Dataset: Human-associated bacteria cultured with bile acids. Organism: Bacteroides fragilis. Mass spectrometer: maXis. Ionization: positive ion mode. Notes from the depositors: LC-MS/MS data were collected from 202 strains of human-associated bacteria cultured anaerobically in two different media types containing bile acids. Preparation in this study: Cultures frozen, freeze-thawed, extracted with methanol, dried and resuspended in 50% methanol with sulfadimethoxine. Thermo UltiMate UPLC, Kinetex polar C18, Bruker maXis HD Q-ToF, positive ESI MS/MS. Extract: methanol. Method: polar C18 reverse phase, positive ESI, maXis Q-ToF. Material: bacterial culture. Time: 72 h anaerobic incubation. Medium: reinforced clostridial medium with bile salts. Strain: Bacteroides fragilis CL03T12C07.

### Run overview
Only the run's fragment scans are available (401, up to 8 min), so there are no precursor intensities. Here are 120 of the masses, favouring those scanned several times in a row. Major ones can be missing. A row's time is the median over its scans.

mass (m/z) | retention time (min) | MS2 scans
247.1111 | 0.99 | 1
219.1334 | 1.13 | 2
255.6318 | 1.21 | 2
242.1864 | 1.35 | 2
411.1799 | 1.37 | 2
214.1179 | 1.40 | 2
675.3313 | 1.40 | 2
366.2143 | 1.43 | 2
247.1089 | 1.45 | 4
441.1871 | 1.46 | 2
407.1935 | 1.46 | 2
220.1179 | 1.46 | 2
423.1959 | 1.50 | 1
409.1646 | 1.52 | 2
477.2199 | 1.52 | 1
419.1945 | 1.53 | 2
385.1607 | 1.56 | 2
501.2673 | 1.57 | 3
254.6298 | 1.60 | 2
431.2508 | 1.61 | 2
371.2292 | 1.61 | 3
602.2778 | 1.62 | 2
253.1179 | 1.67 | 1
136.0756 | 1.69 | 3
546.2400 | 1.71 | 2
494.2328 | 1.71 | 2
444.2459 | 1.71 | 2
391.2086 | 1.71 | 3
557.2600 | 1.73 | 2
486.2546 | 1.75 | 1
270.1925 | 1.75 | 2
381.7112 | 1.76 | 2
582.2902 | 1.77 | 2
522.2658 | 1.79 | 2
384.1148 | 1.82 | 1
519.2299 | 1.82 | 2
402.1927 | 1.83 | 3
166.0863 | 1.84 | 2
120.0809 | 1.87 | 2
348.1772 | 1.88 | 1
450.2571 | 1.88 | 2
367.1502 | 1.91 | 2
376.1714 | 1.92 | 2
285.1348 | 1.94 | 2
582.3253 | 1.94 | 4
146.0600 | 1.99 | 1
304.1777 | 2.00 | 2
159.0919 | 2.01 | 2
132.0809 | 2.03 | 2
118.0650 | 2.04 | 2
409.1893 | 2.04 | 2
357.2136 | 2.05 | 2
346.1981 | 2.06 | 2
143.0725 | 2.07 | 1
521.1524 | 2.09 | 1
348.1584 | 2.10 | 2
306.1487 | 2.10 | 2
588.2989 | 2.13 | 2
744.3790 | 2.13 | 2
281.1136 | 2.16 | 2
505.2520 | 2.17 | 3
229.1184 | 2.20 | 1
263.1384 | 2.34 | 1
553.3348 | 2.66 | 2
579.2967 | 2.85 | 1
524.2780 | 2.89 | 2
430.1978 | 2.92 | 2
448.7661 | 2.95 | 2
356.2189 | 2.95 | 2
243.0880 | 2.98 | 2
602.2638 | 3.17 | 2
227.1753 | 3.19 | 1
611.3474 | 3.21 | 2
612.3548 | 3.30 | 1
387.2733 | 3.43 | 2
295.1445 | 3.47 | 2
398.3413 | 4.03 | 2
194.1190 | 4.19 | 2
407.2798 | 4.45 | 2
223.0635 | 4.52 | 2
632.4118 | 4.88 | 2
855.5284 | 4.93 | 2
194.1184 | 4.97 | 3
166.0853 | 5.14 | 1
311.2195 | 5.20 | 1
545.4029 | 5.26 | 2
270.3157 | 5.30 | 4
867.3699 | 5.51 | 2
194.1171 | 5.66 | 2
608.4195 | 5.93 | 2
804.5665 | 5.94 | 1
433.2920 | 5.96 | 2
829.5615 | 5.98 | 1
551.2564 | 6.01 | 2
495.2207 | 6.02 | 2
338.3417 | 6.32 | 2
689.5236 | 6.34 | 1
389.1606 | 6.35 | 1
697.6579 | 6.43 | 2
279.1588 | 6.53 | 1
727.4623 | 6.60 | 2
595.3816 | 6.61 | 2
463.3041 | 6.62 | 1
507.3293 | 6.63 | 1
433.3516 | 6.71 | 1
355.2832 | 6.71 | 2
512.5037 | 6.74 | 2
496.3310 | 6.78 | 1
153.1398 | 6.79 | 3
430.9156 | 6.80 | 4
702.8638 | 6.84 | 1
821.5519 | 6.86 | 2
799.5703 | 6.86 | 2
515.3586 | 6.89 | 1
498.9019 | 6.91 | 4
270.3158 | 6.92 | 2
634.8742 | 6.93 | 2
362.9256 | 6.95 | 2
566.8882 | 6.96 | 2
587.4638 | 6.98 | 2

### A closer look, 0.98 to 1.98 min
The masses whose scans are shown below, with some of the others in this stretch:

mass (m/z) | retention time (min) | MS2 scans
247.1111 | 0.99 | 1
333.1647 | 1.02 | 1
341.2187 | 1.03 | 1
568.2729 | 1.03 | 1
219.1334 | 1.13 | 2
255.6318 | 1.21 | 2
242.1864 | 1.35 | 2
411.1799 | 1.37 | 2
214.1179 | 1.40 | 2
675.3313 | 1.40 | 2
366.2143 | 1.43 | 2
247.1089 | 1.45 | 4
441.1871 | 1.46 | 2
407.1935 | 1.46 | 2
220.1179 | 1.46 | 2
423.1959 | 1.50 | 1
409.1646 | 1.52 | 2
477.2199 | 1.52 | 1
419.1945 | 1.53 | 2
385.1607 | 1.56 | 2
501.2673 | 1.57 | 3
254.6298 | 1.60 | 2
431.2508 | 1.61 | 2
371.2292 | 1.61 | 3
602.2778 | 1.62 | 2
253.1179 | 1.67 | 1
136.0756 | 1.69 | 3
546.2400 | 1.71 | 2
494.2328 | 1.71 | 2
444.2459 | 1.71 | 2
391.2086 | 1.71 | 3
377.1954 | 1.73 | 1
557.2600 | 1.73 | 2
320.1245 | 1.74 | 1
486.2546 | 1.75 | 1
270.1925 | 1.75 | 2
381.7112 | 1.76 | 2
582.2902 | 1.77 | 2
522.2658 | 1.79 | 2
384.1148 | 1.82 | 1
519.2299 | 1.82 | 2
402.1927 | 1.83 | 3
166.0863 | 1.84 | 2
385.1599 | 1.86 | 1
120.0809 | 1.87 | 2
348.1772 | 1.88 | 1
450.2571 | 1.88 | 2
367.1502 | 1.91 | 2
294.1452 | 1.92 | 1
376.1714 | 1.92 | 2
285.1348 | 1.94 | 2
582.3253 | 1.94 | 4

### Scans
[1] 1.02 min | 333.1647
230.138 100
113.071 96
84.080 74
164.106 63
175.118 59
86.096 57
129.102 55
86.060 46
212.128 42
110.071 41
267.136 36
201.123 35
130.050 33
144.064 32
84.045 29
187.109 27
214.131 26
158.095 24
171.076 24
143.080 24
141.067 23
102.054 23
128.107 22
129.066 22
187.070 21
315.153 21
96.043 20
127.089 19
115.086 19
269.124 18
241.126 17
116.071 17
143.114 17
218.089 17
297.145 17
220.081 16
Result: Ion formula probably C14H25N2O7+. (p = 0.59).
Annotated peaks:
- m/z 84.045 C4H6NO+
- m/z 84.080 C5H10N+
- m/z 86.060 C4H8NO+
- m/z 86.096 C5H12N+
- m/z 96.043 C5H6NO+
- m/z 113.071 C5H9N2O+
- m/z 115.086 C5H11N2O+
- m/z 116.071 C5H10NO2+
- m/z 128.107 C7H14NO+
- m/z 129.066 C5H9N2O2+
- m/z 129.102 C6H13N2O+
- m/z 130.050 C5H8NO3+
- m/z 171.076 C7H11N2O3+
- m/z 187.109 C8H15N2O3+
- m/z 201.123 C9H17N2O3+
- m/z 212.128 C11H18NO3+
- m/z 220.081 C8H14NO6+
- m/z 230.138 C11H20NO4+
- m/z 297.145 C14H21N2O5+

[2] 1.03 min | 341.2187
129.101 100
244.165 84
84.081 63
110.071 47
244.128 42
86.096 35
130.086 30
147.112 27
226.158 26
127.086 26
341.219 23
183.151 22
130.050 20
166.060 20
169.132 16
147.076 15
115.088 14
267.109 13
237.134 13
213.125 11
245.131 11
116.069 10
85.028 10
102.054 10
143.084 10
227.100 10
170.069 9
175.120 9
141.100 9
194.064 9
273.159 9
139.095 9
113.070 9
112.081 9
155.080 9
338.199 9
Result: Likely formula C16H28N4O4 ([M+H]+, ion C16H29N4O4+). (p = 0.79).
Annotated peaks:
- m/z 84.081 C5H10N+
- m/z 85.028 C4H5O2+
- m/z 86.096 C5H12N+
- m/z 102.054 C4H8NO2+
- m/z 110.071 C5H8N3+
- m/z 127.086 C6H11N2O+
- m/z 130.050 C5H8NO3+
- m/z 130.086 C6H12NO2+
- m/z 147.076 C5H11N2O3+
- m/z 166.060 C7H8N3O2+
- m/z 213.125 C13H15N3+•
- m/z 237.134 C11H17N4O2+
- m/z 244.128 C10H18N3O4+
- m/z 244.165 C11H22N3O3+
- m/z 341.219 precursor
Ranked candidates for C16H28N4O4 [M+H]+:
- prolylprolyllysine, NCCCCC(NC(=O)C1CCCN1C(=O)C1CCCN1)C(=O)O 10%
- other 90%

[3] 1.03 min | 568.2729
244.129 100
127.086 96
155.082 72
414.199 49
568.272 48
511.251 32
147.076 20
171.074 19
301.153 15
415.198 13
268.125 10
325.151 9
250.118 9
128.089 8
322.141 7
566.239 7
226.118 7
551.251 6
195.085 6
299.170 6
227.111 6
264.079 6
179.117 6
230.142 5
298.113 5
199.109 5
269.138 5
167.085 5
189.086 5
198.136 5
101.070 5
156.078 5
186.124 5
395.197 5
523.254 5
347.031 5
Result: Likely formula C24H37N7O9 ([M+H]+, ion C24H38N7O9+). (p = 0.89). Likely class: Polypeptides.
Annotated peaks:
- m/z 127.086 C6H11N2O+
- m/z 147.076 C5H11N2O3+
- m/z 155.082 C7H11N2O2+
- m/z 167.085 C13H11+
- m/z 171.074 C5H9N5O2+•
- m/z 179.117 C10H15N2O+
- m/z 186.124 C8H16N3O2+
- m/z 189.086 C7H13N2O4+
- m/z 226.118 C10H16N3O3+
- m/z 244.129 C10H18N3O4+
- m/z 250.118 C12H16N3O3+
- m/z 268.125 C7H18N5O6+
- m/z 269.138 C14H21O5+
- m/z 322.141 C15H20N3O5+
- m/z 414.199 C17H28N5O7+
- m/z 511.251 C22H35N6O8+
- m/z 523.254 C23H35N6O8+
- m/z 568.272 precursor
Ranked candidates for C24H37N7O9 [M+H]+:
- NCC(=O)N1CCCC1C(=O)N1CC(O)CC1C(=O)NCC(=O)N1CCCC1C(=O)NC(CCC(N)=O)C(=O)O (in silico) 11%
- other 89%

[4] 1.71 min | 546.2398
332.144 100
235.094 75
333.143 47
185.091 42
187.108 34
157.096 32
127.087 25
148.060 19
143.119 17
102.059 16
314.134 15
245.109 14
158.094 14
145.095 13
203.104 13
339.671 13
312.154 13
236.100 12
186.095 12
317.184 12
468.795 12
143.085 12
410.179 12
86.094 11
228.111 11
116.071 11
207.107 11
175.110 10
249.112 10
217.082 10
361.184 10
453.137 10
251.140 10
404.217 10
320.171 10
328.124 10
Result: Ion formula probably C22H36N5O11+. A better scan would help confirm this. (p = 0.76).
Annotated peaks:
- m/z 116.071 C5H10NO2+
- m/z 127.087 C6H11N2O+
- m/z 143.085 C11H11+
- m/z 143.119 C7H15N2O+
- m/z 148.060 C5H10NO4+
- m/z 175.110 C10H13N3+•
- m/z 185.091 C8H13N2O3+
- m/z 187.108 C8H15N2O3+
- m/z 217.082 C8H13N2O5+
- m/z 228.111 C10H16N2O4+•
- m/z 235.094 C8H15N2O6+
- m/z 245.109 C5H17N4O7+
- m/z 249.112 C14H17O4+
- m/z 251.140 C13H19N2O3+
- m/z 312.154 C14H22N3O5+
- m/z 314.134 C13H20N3O6+
- m/z 332.144 C13H22N3O7+
- m/z 404.217 C21H30N3O5+
- m/z 453.137 C19H23N3O10+•

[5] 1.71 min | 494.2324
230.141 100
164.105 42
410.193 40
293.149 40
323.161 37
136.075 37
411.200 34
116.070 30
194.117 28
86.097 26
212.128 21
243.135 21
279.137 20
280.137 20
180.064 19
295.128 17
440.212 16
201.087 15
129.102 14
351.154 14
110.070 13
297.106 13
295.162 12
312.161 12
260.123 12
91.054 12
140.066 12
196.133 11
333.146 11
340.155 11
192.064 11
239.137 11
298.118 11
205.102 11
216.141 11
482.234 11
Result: Ion formula probably C20H36N3O11+. A better scan would help confirm this. (p = 0.62).
Annotated peaks:
- m/z 86.097 C5H12N+
- m/z 91.054 C7H7+
- m/z 116.070 C5H10NO2+
- m/z 129.102 C6H13N2O+
- m/z 136.075 C8H10NO+
- m/z 194.117 C11H16NO2+
- m/z 196.133 C11H18NO2+
- m/z 201.087 C8H13N2O4+
- m/z 205.102 C16H13+
- m/z 212.128 C11H18NO3+
- m/z 230.141 C14H18N2O+•
- m/z 243.135 C11H19N2O4+
- m/z 260.123 C10H18N3O5+
- m/z 312.161 C19H22NO3+
- m/z 333.146 C17H21N2O5+
- m/z 351.154 C17H23N2O6+
- m/z 410.193 C19H28N3O7+
- m/z 411.200 C19H29N3O7+•
- m/z 440.212 C18H34NO11+

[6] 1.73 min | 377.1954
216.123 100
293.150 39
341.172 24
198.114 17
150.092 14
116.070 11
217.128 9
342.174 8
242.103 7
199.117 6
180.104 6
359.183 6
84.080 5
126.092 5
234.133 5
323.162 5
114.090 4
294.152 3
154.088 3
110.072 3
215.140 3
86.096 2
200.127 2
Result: Fragments with one fitting formula: 150.092 C9H12NO+, 116.070 C5H10NO2+, 84.080 C5H10N+.

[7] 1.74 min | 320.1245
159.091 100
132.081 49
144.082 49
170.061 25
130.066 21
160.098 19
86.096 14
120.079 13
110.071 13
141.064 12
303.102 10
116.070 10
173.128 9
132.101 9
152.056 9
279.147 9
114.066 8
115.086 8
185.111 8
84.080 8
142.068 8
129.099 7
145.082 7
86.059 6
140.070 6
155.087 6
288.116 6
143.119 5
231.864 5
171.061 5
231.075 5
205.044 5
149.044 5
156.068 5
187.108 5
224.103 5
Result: Likely Tryptophyl-Aspartate, NC(Cc1c[nH]c2ccccc12)C(=O)NC(CC(=O)O)C(=O)O or a close isomer (C15H17N3O5, [M+H]+). (p = 0.72). Likely class: Carboxylic acids and derivatives.
Annotated peaks:
- m/z 84.080 C5H10N+
- m/z 86.096 C5H12N+
- m/z 110.071 C5H8N3+
- m/z 114.066 C4H8N3O+
- m/z 115.086 C5H11N2O+
- m/z 116.070 C5H10NO2+
- m/z 130.066 C9H8N+
- m/z 132.081 C9H10N+
- m/z 140.070 C7H10NO2+
- m/z 144.082 C10H10N+
- m/z 149.044 C5H9O5+
- m/z 152.056 C4H10NO5+
- m/z 159.091 C10H11N2+
- m/z 170.061 C11H8NO+
- m/z 224.103 C10H14N3O3+
- m/z 231.075 C12H11N2O3+

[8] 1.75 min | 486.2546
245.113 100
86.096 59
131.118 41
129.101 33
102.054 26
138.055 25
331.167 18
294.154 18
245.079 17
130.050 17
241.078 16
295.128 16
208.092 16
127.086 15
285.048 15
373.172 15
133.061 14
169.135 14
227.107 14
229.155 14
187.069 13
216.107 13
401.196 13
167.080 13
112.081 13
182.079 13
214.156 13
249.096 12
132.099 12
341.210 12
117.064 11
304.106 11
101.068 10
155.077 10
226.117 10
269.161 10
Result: Ion formula probably C21H36N5O8+. A better scan would help confirm this. (p = 0.76).
Annotated peaks:
- m/z 86.096 C5H12N+
- m/z 102.054 C4H8NO2+
- m/z 127.086 C6H11N2O+
- m/z 130.050 C5H8NO3+
- m/z 131.118 C6H15N2O+
- m/z 133.061 C4H9N2O3+
- m/z 138.055 C7H8NO2+
- m/z 208.092 C6H14N3O5+
- m/z 227.107 C15H15O2+
- m/z 229.155 C11H21N2O3+
- m/z 241.078 C5H13N4O7+
- m/z 245.079 C12H11N3O3+•
- m/z 245.113 C10H17N2O5+
- m/z 249.096 C10H17O7+
- m/z 269.161 C12H21N4O3+
- m/z 294.154 C12H24NO7+
- m/z 295.128 C14H19N2O5+
- m/z 341.210 C20H27N3O2+•
- m/z 373.172 C15H25N4O7+

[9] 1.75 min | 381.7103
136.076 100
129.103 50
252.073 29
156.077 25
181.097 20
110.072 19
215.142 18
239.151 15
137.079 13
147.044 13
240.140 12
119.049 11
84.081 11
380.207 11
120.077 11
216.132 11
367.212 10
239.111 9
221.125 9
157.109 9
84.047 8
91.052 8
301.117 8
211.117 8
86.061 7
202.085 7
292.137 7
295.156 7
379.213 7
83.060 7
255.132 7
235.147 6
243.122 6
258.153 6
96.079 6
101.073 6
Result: Fragments with one fitting formula: 129.103 C6H13N2O+, 86.061 C4H8NO+, 84.081 C5H10N+, 83.060 C4H7N2+.

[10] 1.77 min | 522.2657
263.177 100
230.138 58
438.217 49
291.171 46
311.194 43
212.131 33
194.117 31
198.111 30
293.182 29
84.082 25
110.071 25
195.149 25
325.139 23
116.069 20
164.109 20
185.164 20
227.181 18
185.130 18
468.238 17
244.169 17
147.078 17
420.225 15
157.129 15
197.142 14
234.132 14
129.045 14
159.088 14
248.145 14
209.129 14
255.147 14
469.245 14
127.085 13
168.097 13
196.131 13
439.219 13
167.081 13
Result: Fragments with one fitting formula: 129.045 C8H5N2+, 110.071 C5H8N3+, 84.082 C5H10N+. Commonly read as 110.071 (histidine immonium), 84.082 (lysine or pipecolate immonium), though other structures fit.

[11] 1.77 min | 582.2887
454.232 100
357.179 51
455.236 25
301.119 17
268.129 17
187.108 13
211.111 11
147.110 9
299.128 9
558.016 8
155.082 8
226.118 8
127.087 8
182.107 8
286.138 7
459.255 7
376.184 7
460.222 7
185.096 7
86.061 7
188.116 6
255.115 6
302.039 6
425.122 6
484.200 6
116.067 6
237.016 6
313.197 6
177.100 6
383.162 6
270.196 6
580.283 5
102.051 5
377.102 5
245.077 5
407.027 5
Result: Fragments with one fitting formula: 127.087 C6H11N2O+, 86.061 C4H8NO+.

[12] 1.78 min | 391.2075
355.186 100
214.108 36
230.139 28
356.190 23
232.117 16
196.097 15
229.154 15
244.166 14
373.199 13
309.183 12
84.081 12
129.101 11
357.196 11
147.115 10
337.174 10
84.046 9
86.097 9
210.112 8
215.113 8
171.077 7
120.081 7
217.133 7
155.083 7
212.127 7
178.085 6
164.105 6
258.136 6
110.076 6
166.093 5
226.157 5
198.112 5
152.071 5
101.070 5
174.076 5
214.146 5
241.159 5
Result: Likely formula C17H30N2O8 ([M+H]+, ion C17H31N2O8+). (p = 0.76).
Annotated peaks:
- m/z 84.081 C5H10N+
- m/z 86.097 C5H12N+
- m/z 101.070 C4H9N2O+
- m/z 120.081 C8H10N+
- m/z 152.071 C8H10NO2+
- m/z 171.077 C7H11N2O3+
- m/z 174.076 C7H12NO4+
- m/z 196.097 C10H14NO3+
- m/z 198.112 C10H16NO3+
- m/z 210.112 C11H16NO3+
- m/z 214.108 C10H16NO4+
- m/z 229.154 C11H21N2O3+
- m/z 230.139 C11H20NO4+
- m/z 232.117 C10H18NO5+
- m/z 337.174 C17H25N2O5+
- m/z 355.186 C17H27N2O6+
- m/z 373.199 C17H29N2O7+

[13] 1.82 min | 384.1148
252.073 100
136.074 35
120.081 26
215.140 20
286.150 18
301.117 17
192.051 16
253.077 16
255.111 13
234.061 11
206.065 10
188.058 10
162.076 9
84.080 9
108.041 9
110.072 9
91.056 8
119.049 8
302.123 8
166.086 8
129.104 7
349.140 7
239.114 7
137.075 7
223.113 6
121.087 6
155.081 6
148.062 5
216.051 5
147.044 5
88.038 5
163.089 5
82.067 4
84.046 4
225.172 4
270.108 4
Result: [M+H]+ of C14H17N5O8, probably S-N6-succinyladenosine, O=C(O)CC(Nc1ncnc2c1ncn2C1OC(CO)C(O)C1O)C(=O)O. (p = 0.77). Likely class: Purine nucleosides.
Annotated peaks:
- m/z 84.080 C5H10N+
- m/z 110.072 C5H8N3+
- m/z 119.049 C8H7O+
- m/z 120.081 C8H10N+
- m/z 136.074 C6H8N4+•
- m/z 147.044 C9H7O2+
- m/z 148.062 C6H6N5+
- m/z 155.081 C7H11N2O2+
- m/z 162.076 C6H12NO4+
- m/z 166.086 C9H12NO2+
- m/z 206.065 C7H12NO6+
- m/z 234.061 C8H12NO7+
- m/z 239.114 C10H15N4O3+
- m/z 252.073 C9H10N5O4+ (piece *n1cnc2c(NC(CC(=O)O)C(=O)O)ncnc21)
- m/z 270.108 C11H16N3O5+
Ranked candidates for C14H17N5O8 [M+H]+:
- S-N6-succinyladenosine, O=C(O)CC(Nc1ncnc2c1ncn2C1OC(CO)C(O)C1O)C(=O)O 77%
- other 23%

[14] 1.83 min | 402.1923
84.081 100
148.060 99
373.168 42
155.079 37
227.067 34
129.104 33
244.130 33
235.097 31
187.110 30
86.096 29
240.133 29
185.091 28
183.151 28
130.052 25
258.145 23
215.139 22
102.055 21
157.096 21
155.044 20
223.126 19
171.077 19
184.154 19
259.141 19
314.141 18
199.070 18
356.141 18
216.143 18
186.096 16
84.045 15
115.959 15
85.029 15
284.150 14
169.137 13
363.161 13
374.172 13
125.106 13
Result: Fragments with one fitting formula: 155.044 C6H7N2O3+, 102.055 C4H8NO2+, 86.096 C5H12N+, 84.081 C5H10N+, 84.045 C4H6NO+. Commonly read as 86.096 (leucine or isoleucine immonium), 84.081 (lysine or pipecolate immonium), 84.045 (glutamate or glutamine fragment), though other structures fit.

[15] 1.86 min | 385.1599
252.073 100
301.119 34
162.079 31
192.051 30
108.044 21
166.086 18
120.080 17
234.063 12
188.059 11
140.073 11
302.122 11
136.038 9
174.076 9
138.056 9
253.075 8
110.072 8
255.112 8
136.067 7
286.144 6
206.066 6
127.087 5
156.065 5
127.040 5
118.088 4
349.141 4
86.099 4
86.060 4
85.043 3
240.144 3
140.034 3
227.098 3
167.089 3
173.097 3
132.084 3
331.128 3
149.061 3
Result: Likely formula C17H24N2O8 ([M+H]+, ion C17H25N2O8+). (p = 0.86).
Annotated peaks:
- m/z 108.044 C6H6NO+
- m/z 120.080 C8H10N+
- m/z 127.087 C6H11N2O+
- m/z 136.038 C7H6NO2+
- m/z 156.065 C7H10NO3+
- m/z 162.079 C9H10N2O+•
- m/z 166.086 C9H12NO2+
- m/z 174.076 C7H12NO4+
- m/z 188.059 C10H8N2O2+•
- m/z 192.051 C6H10NO6+
- m/z 206.066 C7H12NO6+
- m/z 234.063 C11H10N2O4+•
- m/z 252.073 C11H12N2O5+•
- m/z 255.112 C15H15N2O2+
- m/z 301.119 C16H17N2O4+
Ranked candidates for C17H24N2O8 [M+H]+:
- O=C(CNCC(=O)C(O)C(O)C(O)CO)NC(Cc1ccccc1)C(=O)O (in silico) 17%
- other 83%

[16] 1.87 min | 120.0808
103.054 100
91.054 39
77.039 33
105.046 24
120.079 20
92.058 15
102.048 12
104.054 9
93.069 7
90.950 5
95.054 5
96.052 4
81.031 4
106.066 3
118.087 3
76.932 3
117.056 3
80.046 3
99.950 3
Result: Ion formula C8H10N+; adduct and structure open. A better scan would help confirm this. (p = 0.98).
Annotated peaks:
- m/z 77.039 C6H5+
- m/z 91.054 C7H7+
- m/z 93.069 C7H9+
- m/z 103.054 C8H7+

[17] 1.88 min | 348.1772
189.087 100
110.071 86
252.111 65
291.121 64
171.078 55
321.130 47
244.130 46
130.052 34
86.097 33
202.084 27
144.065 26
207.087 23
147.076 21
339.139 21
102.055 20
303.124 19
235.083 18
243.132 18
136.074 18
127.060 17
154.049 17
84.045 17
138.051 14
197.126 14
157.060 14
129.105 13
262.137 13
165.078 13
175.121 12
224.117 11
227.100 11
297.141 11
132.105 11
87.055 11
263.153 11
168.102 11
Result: Ion formula probably C14H26N3O7+. A better scan would help confirm this. (p = 0.74).
Annotated peaks:
- m/z 84.045 C4H6NO+
- m/z 86.097 C5H12N+
- m/z 87.055 C3H7N2O+
- m/z 102.055 C4H8NO2+
- m/z 110.071 C5H8N3+
- m/z 144.065 C6H10NO3+
- m/z 147.076 C5H11N2O3+
- m/z 157.060 C6H9N2O3+
- m/z 165.078 C9H11NO2+•
- m/z 168.102 C9H14NO2+
- m/z 189.087 C7H13N2O4+
- m/z 207.087 C8H15O6+
- m/z 235.083 C12H13NO4+•
- m/z 244.130 C10H18N3O4+
- m/z 252.111 C12H16N2O4+•

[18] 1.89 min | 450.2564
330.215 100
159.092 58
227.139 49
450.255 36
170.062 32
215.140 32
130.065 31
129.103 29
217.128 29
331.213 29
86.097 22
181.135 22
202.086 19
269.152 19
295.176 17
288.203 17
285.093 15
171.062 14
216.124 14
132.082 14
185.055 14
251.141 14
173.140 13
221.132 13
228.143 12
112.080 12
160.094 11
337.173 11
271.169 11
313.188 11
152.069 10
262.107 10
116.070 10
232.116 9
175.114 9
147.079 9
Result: Mass differences fit C6H10O5 to 288.203. Fragments with one fitting formula: 159.092 C10H11N2+, 132.082 C9H10N+, 130.065 C9H8N+, 129.103 C6H13N2O+, 116.070 C5H10NO2+, 86.097 C5H12N+. Commonly read as 159.092 (tryptophan immonium), 130.065 (indole methylene), 86.097 (leucine or isoleucine immonium), though other structures fit.

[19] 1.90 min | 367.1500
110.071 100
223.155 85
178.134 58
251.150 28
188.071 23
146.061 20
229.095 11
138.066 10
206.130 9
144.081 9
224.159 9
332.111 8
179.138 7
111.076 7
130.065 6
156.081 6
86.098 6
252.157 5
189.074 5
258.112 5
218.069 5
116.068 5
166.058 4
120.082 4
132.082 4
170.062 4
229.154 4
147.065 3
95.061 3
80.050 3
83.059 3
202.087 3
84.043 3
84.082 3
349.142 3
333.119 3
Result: Ion formula C17H23N2O7+; adduct and structure open. A better scan would help confirm this.

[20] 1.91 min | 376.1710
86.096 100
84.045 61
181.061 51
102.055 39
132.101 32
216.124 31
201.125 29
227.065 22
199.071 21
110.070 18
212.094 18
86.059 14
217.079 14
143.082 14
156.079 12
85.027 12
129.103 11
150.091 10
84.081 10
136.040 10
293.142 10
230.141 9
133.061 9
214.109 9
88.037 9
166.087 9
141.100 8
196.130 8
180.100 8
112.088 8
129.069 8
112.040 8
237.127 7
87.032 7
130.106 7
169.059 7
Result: Ion formula probably C15H26N3O8+. (p = 0.56).
Annotated peaks:
- m/z 84.045 C4H6NO+
- m/z 84.081 C5H10N+
- m/z 86.096 C5H12N+
- m/z 102.055 C4H8NO2+
- m/z 112.040 C5H6NO2+
- m/z 133.061 C4H9N2O3+
- m/z 136.040 C7H6NO2+
- m/z 143.082 C6H11N2O2+
- m/z 150.091 C9H12NO+
- m/z 166.087 C9H12NO2+
- m/z 181.061 C8H9N2O3+
- m/z 196.130 C6H18N3O4+
- m/z 199.071 C8H11N2O4+
- m/z 201.125 C12H15N3+•
- m/z 212.094 C13H12N2O+•
- m/z 216.124 C10H18NO4+
- m/z 227.065 C9H11N2O5+
Ranked candidates for C15H25N3O8 [M+H]+:
- Glu-Asp-Leu, CC(C)CC(NC(=O)C(CC(=O)O)NC(=O)C(N)CCC(=O)O)C(=O)O 14%
- Glu-Asp-Ile, CCC(C)C(NC(=O)C(CC(=O)O)NC(=O)C(N)CCC(=O)O)C(=O)O 11%
- Asp-Glu-Ile, CCC(C)C(NC(=O)C(CCC(=O)O)NC(=O)C(N)CC(=O)O)C(=O)O 6%
- Asp-Glu-Leu, CC(C)CC(NC(=O)C(CCC(=O)O)NC(=O)C(N)CC(=O)O)C(=O)O 6%
- other 63%

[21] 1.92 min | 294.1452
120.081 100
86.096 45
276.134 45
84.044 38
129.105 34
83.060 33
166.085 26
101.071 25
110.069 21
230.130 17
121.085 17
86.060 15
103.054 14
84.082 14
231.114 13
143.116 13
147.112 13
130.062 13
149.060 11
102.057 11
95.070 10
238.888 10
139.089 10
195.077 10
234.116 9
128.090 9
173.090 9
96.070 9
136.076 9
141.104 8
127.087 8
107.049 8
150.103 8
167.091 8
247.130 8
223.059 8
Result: Likely formula C14H19N3O4 ([M+H]+, ion C14H20N3O4+). (p = 0.80). Likely class: Carboxylic acids and derivatives.
Annotated peaks:
- m/z 83.060 C4H7N2+
- m/z 84.044 C4H6NO+
- m/z 86.060 C4H8NO+
- m/z 86.096 C5H12N+
- m/z 101.071 C4H9N2O+
- m/z 103.054 C8H7+
- m/z 107.049 C7H7O+
- m/z 120.081 C8H10N+
- m/z 127.087 C6H11N2O+
- m/z 130.062 C4H8N3O2+
- m/z 136.076 C8H10NO+
- m/z 149.060 C9H9O2+
- m/z 150.103 C8H12N3+
- m/z 195.077 C9H11N2O3+
- m/z 231.114 C13H15N2O2+
- m/z 276.134 C14H18N3O3+
Ranked candidates for C14H19N3O4 [M+H]+:
- Gln-Phe, NC(=O)CCC(N)C(=O)NC(Cc1ccccc1)C(=O)O 14%
- NC(=O)C(Cc1ccccc1)NC(=O)CCC(N)C(=O)O 4%
- CC(=O)NCC(N)C(=O)NC(Cc1ccccc1)C(=O)O (in silico) 3%
- other 79%

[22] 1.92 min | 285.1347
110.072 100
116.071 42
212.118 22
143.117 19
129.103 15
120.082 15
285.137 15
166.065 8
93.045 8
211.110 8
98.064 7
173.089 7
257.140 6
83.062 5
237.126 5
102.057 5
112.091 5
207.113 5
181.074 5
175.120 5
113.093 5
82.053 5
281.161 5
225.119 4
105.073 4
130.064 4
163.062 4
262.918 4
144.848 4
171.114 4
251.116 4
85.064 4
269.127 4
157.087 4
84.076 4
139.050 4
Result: Tentatively CYCLO(-HIS-PHE), O=C1NC(Cc2cnc[nH]2)C(=O)NC1Cc1ccccc1 or a related isomer (C15H16N4O2, [M+H]+). (p = 0.58). Likely class: Carboxylic acids and derivatives.
Annotated peaks:
- m/z 93.045 C5H5N2+
- m/z 110.072 C5H8N3+
- m/z 116.071 C5H10NO2+
- m/z 120.082 C8H10N+
- m/z 163.062 C7H7N4O+
- m/z 166.065 C12H8N+
- m/z 207.113 C11H15N2O2+
- m/z 212.118 C13H14N3+
- m/z 257.140 C14H17N4O+
- m/z 285.137 precursor

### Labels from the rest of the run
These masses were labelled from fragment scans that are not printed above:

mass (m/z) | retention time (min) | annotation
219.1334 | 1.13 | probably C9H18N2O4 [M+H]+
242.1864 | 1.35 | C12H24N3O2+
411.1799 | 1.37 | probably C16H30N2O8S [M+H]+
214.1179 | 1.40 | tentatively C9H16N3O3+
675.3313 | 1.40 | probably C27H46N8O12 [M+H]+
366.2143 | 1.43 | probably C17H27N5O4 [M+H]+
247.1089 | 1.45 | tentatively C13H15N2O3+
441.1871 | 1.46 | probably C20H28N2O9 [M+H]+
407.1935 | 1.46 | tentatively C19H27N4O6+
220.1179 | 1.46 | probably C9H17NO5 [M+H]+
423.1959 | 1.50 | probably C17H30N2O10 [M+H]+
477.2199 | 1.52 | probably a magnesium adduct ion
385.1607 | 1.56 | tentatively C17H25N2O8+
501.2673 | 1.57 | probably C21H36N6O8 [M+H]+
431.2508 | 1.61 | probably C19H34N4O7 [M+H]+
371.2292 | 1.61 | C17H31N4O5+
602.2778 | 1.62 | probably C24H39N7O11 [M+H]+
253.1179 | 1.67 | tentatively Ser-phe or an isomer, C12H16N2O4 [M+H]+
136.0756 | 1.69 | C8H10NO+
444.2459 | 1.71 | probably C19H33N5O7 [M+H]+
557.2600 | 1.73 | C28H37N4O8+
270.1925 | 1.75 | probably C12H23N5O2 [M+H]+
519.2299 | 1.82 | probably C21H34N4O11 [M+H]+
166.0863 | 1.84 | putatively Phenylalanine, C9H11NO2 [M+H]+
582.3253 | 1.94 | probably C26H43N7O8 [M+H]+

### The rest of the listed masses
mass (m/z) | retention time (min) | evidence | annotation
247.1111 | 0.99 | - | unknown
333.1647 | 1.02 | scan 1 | tentatively C14H25N2O7+
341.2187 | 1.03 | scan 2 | probably C16H28N4O4 [M+H]+
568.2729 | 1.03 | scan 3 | probably C24H37N7O9 [M+H]+
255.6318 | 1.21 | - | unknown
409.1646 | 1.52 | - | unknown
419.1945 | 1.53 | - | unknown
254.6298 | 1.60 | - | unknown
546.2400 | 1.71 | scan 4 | tentatively C22H36N5O11+
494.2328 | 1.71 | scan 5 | tentatively C20H36N3O11+
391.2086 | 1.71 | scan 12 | probably C17H30N2O8 [M+H]+
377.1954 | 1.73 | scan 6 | unknown
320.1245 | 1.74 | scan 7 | likely Tryptophyl-Aspartate or an isomer, C15H17N3O5 [M+H]+
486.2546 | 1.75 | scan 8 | tentatively C21H36N5O8+
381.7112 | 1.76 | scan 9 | unknown
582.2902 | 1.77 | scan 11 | unknown
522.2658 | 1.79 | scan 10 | unknown
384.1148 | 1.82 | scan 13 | likely S-N6-succinyladenosine, C14H17N5O8 [M+H]+
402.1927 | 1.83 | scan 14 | unknown
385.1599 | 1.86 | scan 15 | probably C17H24N2O8 [M+H]+
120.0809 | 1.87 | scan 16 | probably C8H10N+
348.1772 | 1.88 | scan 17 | tentatively C14H26N3O7+
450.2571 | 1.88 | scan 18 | unknown
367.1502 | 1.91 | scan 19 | probably C17H23N2O7+
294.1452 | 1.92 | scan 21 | probably C14H19N3O4 [M+H]+
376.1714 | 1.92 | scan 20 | tentatively C15H26N3O8+
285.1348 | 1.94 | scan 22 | tentatively CYCLO(-HIS-PHE) or an isomer, C15H16N4O2 [M+H]+